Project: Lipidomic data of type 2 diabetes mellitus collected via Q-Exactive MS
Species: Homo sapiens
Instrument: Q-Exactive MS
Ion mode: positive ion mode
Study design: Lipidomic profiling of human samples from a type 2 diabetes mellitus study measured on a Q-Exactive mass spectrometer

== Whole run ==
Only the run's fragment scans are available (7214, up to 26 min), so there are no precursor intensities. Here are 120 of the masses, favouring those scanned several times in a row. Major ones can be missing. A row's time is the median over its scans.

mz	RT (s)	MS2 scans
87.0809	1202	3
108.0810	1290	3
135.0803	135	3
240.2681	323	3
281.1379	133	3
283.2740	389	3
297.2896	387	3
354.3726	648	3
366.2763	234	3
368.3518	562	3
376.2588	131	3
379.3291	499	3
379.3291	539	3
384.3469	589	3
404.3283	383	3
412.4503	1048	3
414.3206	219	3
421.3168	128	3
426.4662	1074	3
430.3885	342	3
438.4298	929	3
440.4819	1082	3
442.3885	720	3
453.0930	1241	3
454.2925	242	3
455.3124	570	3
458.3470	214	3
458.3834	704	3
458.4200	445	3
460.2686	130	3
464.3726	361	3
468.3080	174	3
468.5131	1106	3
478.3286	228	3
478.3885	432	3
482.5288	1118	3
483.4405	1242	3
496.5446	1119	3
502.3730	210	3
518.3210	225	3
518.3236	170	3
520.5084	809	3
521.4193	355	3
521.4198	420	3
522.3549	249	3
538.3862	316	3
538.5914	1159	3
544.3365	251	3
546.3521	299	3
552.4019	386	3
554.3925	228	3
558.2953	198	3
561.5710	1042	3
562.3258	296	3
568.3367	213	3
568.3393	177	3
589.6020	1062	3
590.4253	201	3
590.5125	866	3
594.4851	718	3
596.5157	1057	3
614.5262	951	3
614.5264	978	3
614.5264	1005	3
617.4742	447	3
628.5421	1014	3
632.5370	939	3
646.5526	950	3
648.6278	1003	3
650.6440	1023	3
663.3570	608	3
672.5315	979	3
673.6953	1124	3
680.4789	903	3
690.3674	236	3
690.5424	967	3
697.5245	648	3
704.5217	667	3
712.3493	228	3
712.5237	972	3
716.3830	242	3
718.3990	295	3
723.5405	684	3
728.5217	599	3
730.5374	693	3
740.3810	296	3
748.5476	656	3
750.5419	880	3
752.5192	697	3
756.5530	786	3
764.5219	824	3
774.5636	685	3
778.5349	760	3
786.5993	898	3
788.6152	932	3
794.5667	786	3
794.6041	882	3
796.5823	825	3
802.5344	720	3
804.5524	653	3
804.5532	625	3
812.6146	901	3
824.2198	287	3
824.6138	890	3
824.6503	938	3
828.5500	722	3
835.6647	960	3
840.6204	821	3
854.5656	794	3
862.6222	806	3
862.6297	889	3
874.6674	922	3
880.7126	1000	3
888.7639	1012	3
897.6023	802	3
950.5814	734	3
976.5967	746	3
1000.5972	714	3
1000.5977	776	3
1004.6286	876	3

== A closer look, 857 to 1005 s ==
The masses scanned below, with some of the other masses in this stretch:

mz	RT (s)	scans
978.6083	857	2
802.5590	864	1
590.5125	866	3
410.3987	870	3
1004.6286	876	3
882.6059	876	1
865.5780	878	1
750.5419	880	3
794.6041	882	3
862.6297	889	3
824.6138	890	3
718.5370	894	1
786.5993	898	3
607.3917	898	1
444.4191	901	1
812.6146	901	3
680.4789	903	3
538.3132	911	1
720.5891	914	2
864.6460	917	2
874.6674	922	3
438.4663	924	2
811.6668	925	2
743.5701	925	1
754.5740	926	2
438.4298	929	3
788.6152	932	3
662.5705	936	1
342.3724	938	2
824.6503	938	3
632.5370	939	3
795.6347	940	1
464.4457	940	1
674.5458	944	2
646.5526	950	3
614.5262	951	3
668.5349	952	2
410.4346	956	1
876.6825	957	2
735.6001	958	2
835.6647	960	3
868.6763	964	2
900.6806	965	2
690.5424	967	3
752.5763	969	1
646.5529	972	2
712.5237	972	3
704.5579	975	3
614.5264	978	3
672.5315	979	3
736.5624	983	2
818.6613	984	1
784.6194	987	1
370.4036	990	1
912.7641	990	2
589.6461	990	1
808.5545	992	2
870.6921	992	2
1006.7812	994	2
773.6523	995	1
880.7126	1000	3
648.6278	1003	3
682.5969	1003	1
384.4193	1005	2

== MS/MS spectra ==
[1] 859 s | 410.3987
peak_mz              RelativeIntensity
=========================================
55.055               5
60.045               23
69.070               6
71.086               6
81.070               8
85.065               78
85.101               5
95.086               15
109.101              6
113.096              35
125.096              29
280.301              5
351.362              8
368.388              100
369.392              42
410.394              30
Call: Best ion formula, uncertain: C26H52NO2+. (p = 0.70).
Peak formulas, by exact mass:
m/z 351.362 C24H47O+ (C2H5NO lost)
m/z 280.301 C19H38N+
m/z 125.096 C8H13O+
m/z 113.096 C7H13O+
m/z 109.101 C8H13+
m/z 95.086 C7H11+
m/z 85.101 C6H13+
m/z 85.065 C5H9O+
m/z 81.070 C6H9+
m/z 71.086 C5H11+
m/z 69.070 C5H9+
m/z 60.045 C2H6NO+
m/z 55.055 C4H7+

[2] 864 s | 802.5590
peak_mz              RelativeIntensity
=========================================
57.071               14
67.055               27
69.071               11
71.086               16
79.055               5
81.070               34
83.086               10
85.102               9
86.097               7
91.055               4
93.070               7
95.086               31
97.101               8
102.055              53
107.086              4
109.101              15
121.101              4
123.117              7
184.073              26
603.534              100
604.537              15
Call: Ion C43H81NO10P+, likely [M+H]+ of C43H80NO10P; structure open. (p = 0.93). Likely class: Glycerophospholipids.
Candidates for C43H80NO10P [M+H]+, with the chance of each:
CCCCCC=CCC=CCCCCCCCC(=O)OC(COC(=O)CCCCCCCCCCCCCCCCC)COP(=O)(O)OCCNCC(=O)O (44%)
CCCCCCCCC=CCCCCCCCC(=O)OCC(COP(=O)(O)OCC(NC)C(=O)O)OC(=O)CCCCCCCC=CCCCCCCCC (7%)
CCCCCCCCC=CCCCCCCCC(=O)OCC(COP(=O)(O)OC(C)C(N)C(=O)O)OC(=O)CCCCCCCC=CCCCCCCCC (3%)
CCCCCCCCC=CCCCCCCCC(=O)OCC(COP(=O)(O)OCC(N)C(=O)OC)OC(=O)CCCCCCCC=CCCCCCCCC (3%)
not listed (43%)
Peak formulas, by exact mass:
m/z 603.534 C39H71O4+
m/z 184.073 C5H15NO4P+
m/z 123.117 C9H15+
m/z 121.101 C9H13+
m/z 109.101 C8H13+
m/z 107.086 C8H11+
m/z 102.055 C4H8NO2+
m/z 97.101 C7H13+
m/z 95.086 C7H11+
m/z 93.070 C7H9+
m/z 91.055 C7H7+
m/z 86.097 C5H12N+
m/z 85.102 C6H13+
m/z 83.086 C6H11+
m/z 81.070 C6H9+
m/z 79.055 C6H7+
m/z 71.086 C5H11+
m/z 69.071 C5H9+
m/z 67.055 C5H7+
m/z 57.071 C4H9+

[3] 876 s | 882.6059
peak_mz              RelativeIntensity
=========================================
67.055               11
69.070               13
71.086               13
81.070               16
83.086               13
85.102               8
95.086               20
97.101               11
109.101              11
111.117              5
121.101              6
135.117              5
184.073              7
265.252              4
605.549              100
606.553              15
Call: phosphatidylinositol; PI 36:1; C45H85O13P; [M+NH4]+.
Peak formulas, by exact mass:
m/z 135.117 C10H15+
m/z 121.101 C9H13+
m/z 111.117 C8H15+
m/z 109.101 C8H13+
m/z 97.101 C7H13+
m/z 95.086 C7H11+
m/z 85.102 C6H13+
m/z 83.086 C6H11+
m/z 81.070 C6H9+
m/z 71.086 C5H11+
m/z 69.070 C5H9+
m/z 67.055 C5H7+

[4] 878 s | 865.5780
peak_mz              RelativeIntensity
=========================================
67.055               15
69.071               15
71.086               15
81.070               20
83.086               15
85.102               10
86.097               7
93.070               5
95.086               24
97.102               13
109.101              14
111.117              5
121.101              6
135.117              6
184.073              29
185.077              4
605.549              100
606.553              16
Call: Elutes with scan 3, and together they fit one molecule, C45H85O13P, as [M+NH4]+ there and [M+H]+ here. The ion is then C45H86O13P+.
Peak formulas, by exact mass:
m/z 605.549 C39H73O4+
m/z 135.117 C10H15+
m/z 121.101 C9H13+
m/z 111.117 C8H15+
m/z 109.101 C8H13+
m/z 97.102 C7H13+
m/z 95.086 C7H11+
m/z 93.070 C7H9+
m/z 85.102 C6H13+
m/z 83.086 C6H11+
m/z 81.070 C6H9+
m/z 71.086 C5H11+
m/z 69.071 C5H9+
m/z 67.055 C5H7+

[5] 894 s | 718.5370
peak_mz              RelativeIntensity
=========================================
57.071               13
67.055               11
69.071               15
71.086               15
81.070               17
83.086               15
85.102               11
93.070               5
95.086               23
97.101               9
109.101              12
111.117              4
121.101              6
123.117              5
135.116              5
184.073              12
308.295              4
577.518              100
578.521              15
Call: Composition C39H77NO8P+; not identified further. (p = 1.00).
Peak formulas, by exact mass:
m/z 577.518 C37H69O4+
m/z 308.295 C20H38NO+
m/z 184.073 C5H15NO4P+
m/z 135.116 C10H15+
m/z 123.117 C9H15+
m/z 121.101 C9H13+
m/z 111.117 C8H15+
m/z 109.101 C8H13+
m/z 97.101 C7H13+
m/z 95.086 C7H11+
m/z 93.070 C7H9+
m/z 85.102 C6H13+
m/z 83.086 C6H11+
m/z 81.070 C6H9+
m/z 71.086 C5H11+
m/z 69.071 C5H9+
m/z 67.055 C5H7+
m/z 57.071 C4H9+

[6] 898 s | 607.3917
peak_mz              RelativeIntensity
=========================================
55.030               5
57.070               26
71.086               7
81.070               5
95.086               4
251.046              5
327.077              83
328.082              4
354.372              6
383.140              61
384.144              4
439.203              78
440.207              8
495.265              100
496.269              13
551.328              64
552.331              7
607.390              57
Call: Ion C38H56O4P+, likely [M+H]+ of C38H55O4P; structure open. (p = 0.96).
Candidates for C38H55O4P [M+H]+, with the chance of each:
CC(C)(C)c1ccc(OP(=O)(Oc2ccc(C(C)(C)C)cc2C(C)(C)C)Oc2ccc(C(C)(C)C)cc2C(C)(C)C)cc1 (in silico) (15%)
(2-tert-butylphenyl) bis(2,4-ditert-butylphenyl) phosphate, CC(C)(C)c1ccc(OP(=O)(Oc2ccccc2C(C)(C)C)Oc2ccc(C(C)(C)C)cc2C(C)(C)C)c(C(C)(C)C)c1 (14%)
not listed (71%)
Peak formulas, by exact mass:
m/z 607.390 precursor
m/z 551.328 C34H48O4P+ (C4H8 lost)
m/z 495.265 C30H40O4P+
m/z 439.203 C26H32O4P+
m/z 95.086 C7H11+
m/z 81.070 C6H9+
m/z 71.086 C5H11+
m/z 57.070 C4H9+

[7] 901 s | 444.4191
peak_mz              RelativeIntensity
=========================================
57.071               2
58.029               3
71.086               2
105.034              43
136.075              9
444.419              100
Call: Ion C30H54NO+, likely [M+H]+ of C30H53NO; structure open. (p = 0.98). Likely class: Benzene and substituted derivatives.
Candidates for C30H53NO [M+H]+, with the chance of each:
CCCCCCCCCCCCCCCCCCCCCCN(C)C(=O)c1ccccc1 (in silico) (18%)
not listed (82%)
Peak formulas, by exact mass:
m/z 444.419 precursor
m/z 136.075 C8H10NO+
m/z 105.034 C7H5O+
m/z 71.086 C5H11+
m/z 58.029 C2H4NO+
m/z 57.071 C4H9+

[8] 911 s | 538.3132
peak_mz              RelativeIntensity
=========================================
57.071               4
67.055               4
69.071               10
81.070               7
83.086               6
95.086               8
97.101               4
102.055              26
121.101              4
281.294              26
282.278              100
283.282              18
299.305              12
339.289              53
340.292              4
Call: Best ion formula, uncertain: C25H49NO9P+. This spectrum alone may not be enough to confirm it.

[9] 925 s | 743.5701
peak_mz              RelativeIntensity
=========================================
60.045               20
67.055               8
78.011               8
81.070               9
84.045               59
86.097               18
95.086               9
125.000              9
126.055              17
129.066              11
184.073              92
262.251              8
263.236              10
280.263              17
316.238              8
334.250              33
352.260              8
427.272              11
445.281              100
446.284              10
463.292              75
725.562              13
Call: Neutral losses: H2O to 725.562. Fragments with one fitting formula: 129.066 C5H9N2O2+, 126.055 C6H8NO2+, 95.086 C7H11+, 86.097 C5H12N+, 84.045 C4H6NO+, 81.070 C6H9+, 67.055 C5H7+.

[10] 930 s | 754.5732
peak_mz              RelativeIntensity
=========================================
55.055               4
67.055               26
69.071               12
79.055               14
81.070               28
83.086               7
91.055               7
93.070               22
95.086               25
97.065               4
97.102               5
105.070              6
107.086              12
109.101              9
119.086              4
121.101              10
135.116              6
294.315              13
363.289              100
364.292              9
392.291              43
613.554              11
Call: Ion C43H81NO7P+, likely [M+H]+ of C43H80NO7P; structure open. (p = 0.99). Likely class: Glycerophospholipids.
Peak formulas, by exact mass:
m/z 392.291 C24H40O4+•
m/z 363.289 C23H39O3+
m/z 294.315 C20H40N+
m/z 135.116 C10H15+
m/z 121.101 C9H13+
m/z 119.086 C9H11+
m/z 109.101 C8H13+
m/z 107.086 C8H11+
m/z 105.070 C8H9+
m/z 97.102 C7H13+
m/z 97.065 C6H9O+
m/z 95.086 C7H11+
m/z 93.070 C7H9+
m/z 91.055 C7H7+
m/z 83.086 C6H11+
m/z 81.070 C6H9+
m/z 79.055 C6H7+
m/z 69.071 C5H9+
m/z 67.055 C5H7+
m/z 55.055 C4H7+

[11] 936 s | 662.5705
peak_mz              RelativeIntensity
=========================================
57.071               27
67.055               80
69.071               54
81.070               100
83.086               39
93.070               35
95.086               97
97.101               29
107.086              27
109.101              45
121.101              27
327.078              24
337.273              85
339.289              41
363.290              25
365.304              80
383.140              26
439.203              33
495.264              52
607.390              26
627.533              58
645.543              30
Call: Composition C41H76NO5+; not identified further. (p = 1.00). Likely class: Glycerolipids.
Peak formulas, by exact mass:
m/z 365.304 C23H41O3+
m/z 363.290 C23H39O3+
m/z 337.273 C21H37O3+
m/z 121.101 C9H13+
m/z 109.101 C8H13+
m/z 107.086 C8H11+
m/z 97.101 C7H13+
m/z 95.086 C7H11+
m/z 93.070 C7H9+
m/z 83.086 C6H11+
m/z 81.070 C6H9+
m/z 69.071 C5H9+
m/z 67.055 C5H7+
m/z 57.071 C4H9+

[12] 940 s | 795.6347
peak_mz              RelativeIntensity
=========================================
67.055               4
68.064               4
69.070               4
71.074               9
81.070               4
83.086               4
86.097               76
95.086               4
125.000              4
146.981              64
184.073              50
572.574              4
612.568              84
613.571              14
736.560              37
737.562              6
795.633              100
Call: Ion C44H89N2NaO6P+, likely [M+Na]+ of C44H89N2O6P; structure open. (p = 0.94).
Peak formulas, by exact mass:
m/z 795.633 precursor
m/z 612.568 C39H75NNaO2+
m/z 572.574 C37H75NNaO+
m/z 146.981 C2H5NaO4P+
m/z 95.086 C7H11+
m/z 86.097 C5H12N+
m/z 83.086 C6H11+
m/z 81.070 C6H9+
m/z 69.070 C5H9+
m/z 67.055 C5H7+

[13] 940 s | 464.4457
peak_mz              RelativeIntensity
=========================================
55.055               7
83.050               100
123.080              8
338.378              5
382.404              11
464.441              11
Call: Best ion formula, uncertain: C30H58NO2+. Another ion of the same compound would help confirm this. (p = 0.63).
Peak formulas, by exact mass:
m/z 382.404 C25H52NO+ (C5H6O lost)
m/z 338.378 C23H48N+
m/z 123.080 C8H11O+
m/z 83.050 C5H7O+
m/z 55.055 C4H7+

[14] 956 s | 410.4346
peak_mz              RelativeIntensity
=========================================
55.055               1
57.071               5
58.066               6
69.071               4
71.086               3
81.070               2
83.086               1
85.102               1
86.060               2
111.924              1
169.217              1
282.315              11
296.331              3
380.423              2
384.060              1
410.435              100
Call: Composition C27H56NO+; not identified further. (p = 0.98).
Peak formulas, by exact mass:
m/z 410.435 precursor
m/z 296.331 C20H42N+
m/z 282.315 C19H40N+
m/z 86.060 C4H8NO+
m/z 85.102 C6H13+
m/z 83.086 C6H11+
m/z 81.070 C6H9+
m/z 71.086 C5H11+
m/z 69.071 C5H9+
m/z 58.066 C3H8N+
m/z 57.071 C4H9+
m/z 55.055 C4H7+

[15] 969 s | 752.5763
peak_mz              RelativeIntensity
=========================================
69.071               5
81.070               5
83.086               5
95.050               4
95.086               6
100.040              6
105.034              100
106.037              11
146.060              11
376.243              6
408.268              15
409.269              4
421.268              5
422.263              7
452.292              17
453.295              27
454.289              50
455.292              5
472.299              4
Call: Fragments with one fitting formula: 100.040 C4H6NO2+, 95.086 C7H11+, 69.071 C5H9+.

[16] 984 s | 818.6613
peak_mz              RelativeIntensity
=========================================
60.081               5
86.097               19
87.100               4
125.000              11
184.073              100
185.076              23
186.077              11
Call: phosphatidylcholine; PC 38:0; C46H92NO8P; [M+H]+. Sum composition; the individual chains are not resolved.
Peak formulas, by exact mass:
m/z 184.073 C5H15NO4P+
m/z 125.000 C2H6O4P+
m/z 86.097 C5H12N+
m/z 60.081 C3H10N+

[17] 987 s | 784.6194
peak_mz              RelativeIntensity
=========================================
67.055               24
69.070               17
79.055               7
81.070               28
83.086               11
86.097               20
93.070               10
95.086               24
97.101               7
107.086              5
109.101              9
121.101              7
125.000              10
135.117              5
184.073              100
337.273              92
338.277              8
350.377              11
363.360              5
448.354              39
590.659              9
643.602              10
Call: Composition C45H87NO7P+; not identified further. (p = 0.95). Likely class: Glycerophospholipids.
Peak formulas, by exact mass:
m/z 643.602 C43H79O3+
m/z 590.659 C41H84N+
m/z 448.354 C28H48O4+•
m/z 184.073 C5H15NO4P+
m/z 135.117 C10H15+
m/z 125.000 C2H6O4P+
m/z 121.101 C9H13+
m/z 109.101 C8H13+
m/z 107.086 C8H11+
m/z 97.101 C7H13+
m/z 95.086 C7H11+
m/z 93.070 C7H9+
m/z 86.097 C5H12N+
m/z 83.086 C6H11+
m/z 81.070 C6H9+
m/z 79.055 C6H7+
m/z 69.070 C5H9+
m/z 67.055 C5H7+

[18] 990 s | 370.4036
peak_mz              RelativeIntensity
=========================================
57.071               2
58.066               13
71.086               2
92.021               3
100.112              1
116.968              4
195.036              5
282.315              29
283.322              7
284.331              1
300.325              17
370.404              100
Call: Composition C24H52NO+; not identified further. (p = 1.00). Likely class: Organonitrogen compounds.
Peak formulas, by exact mass:
m/z 370.404 precursor
m/z 284.331 C19H42N+ (C5H10O lost)
m/z 282.315 C19H40N+ (C5H12O lost)
m/z 100.112 C6H14N+
m/z 71.086 C5H11+
m/z 58.066 C3H8N+
m/z 57.071 C4H9+

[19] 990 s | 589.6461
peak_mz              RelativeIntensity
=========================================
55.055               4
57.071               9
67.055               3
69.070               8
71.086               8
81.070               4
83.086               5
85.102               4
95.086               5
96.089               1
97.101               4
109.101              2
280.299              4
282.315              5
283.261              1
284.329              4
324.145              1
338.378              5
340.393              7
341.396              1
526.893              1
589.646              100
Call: Fragments with one fitting formula: 109.101 C8H13+, 97.101 C7H13+, 95.086 C7H11+, 85.102 C6H13+, 83.086 C6H11+, 81.070 C6H9+, 71.086 C5H11+, 69.070 C5H9+, 67.055 C5H7+.

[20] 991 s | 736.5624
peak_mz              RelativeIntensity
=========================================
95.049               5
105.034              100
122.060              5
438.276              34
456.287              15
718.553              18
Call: Neutral losses: H2O to 718.553. Fragments with one fitting formula: 122.060 C7H8NO+.

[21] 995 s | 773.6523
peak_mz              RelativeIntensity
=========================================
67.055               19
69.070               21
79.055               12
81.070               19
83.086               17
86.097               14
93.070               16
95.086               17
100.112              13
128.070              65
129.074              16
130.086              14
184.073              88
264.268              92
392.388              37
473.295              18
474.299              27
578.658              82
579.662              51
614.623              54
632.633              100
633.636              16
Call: Composition C44H90N2O6P+; not identified further. (p = 0.99). Likely class: Organic phosphoric acids and derivatives.
Peak formulas, by exact mass:
m/z 632.633 C42H82NO2+
m/z 614.623 C42H80NO+
m/z 184.073 C5H15NO4P+
m/z 130.086 C6H12NO2+
m/z 128.070 C6H10NO2+
m/z 100.112 C6H14N+
m/z 95.086 C7H11+
m/z 93.070 C7H9+
m/z 86.097 C5H12N+
m/z 83.086 C6H11+
m/z 81.070 C6H9+
m/z 79.055 C6H7+
m/z 69.070 C5H9+
m/z 67.055 C5H7+

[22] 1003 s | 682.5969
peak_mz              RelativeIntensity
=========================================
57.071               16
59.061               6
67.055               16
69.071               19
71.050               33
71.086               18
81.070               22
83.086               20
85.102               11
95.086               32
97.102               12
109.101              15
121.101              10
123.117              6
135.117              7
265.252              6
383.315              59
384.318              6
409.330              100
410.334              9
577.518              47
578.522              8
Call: Lipid: TG 38:1 (C41H76O6, [M+NH4]+). Only the total of carbons and double bonds is known.
Peak formulas, by exact mass:
m/z 577.518 C37H69O4+
m/z 409.330 C25H45O4+
m/z 383.315 C23H43O4+
m/z 135.117 C10H15+
m/z 123.117 C9H15+
m/z 121.101 C9H13+
m/z 109.101 C8H13+
m/z 97.102 C7H13+
m/z 95.086 C7H11+
m/z 85.102 C6H13+
m/z 83.086 C6H11+
m/z 81.070 C6H9+
m/z 71.086 C5H11+
m/z 71.050 C4H7O+
m/z 69.071 C5H9+
m/z 67.055 C5H7+
m/z 57.071 C4H9+

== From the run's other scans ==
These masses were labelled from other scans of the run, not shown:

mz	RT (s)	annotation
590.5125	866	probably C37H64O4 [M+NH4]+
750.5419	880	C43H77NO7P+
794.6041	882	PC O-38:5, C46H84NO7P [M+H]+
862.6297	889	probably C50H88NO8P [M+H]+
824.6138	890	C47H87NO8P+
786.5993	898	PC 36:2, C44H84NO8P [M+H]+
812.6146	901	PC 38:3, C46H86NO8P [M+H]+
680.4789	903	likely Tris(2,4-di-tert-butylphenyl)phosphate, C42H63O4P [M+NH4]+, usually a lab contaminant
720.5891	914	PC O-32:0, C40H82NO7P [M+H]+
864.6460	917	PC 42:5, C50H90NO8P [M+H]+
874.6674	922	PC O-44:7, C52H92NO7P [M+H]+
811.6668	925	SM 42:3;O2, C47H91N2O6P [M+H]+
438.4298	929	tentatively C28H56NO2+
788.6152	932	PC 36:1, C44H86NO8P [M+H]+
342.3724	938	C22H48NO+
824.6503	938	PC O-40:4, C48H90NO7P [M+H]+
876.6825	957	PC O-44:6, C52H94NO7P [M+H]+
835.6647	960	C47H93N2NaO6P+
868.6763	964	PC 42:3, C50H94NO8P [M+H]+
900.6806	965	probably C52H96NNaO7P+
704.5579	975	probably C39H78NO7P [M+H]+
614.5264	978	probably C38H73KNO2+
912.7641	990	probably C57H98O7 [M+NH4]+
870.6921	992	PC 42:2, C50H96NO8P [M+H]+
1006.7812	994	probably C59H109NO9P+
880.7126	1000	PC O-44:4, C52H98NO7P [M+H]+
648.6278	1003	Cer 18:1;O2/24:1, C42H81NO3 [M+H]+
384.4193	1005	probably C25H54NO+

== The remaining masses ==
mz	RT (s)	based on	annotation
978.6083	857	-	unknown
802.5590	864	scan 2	probably C43H80NO10P [M+H]+
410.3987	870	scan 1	tentatively C26H52NO2+
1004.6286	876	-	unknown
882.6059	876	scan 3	PI 36:1, C45H85O13P [M+NH4]+
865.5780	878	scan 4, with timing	probably [M+H]+ of the molecule that gives 882.6059 (PI 36:1)
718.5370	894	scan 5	C39H77NO8P+
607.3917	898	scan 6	probably C38H55O4P [M+H]+
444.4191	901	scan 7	probably C30H53NO [M+H]+
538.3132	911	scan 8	tentatively C25H49NO9P+
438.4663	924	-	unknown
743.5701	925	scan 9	unknown
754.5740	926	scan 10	probably C43H80NO7P [M+H]+
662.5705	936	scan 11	C41H76NO5+
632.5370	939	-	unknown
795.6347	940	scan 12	probably C44H89N2O6P [M+Na]+
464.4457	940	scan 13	tentatively C30H58NO2+
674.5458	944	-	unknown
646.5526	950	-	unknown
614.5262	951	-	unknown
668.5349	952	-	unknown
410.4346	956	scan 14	C27H56NO+
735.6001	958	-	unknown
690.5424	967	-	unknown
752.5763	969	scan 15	unknown
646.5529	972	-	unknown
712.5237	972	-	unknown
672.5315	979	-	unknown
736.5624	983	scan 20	unknown
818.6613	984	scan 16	PC 38:0, C46H92NO8P [M+H]+
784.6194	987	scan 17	C45H87NO7P+
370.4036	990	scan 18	C24H52NO+
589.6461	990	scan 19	unknown
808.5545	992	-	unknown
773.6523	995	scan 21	C44H90N2O6P+
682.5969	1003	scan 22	TG 38:1, C41H76O6 [M+NH4]+

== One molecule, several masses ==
- At 876 s, 2 masses probably come from one molecule, PI 36:1 (C45H85O13P): 882.6059 [M+NH4]+ and 865.5780 [M+H]+.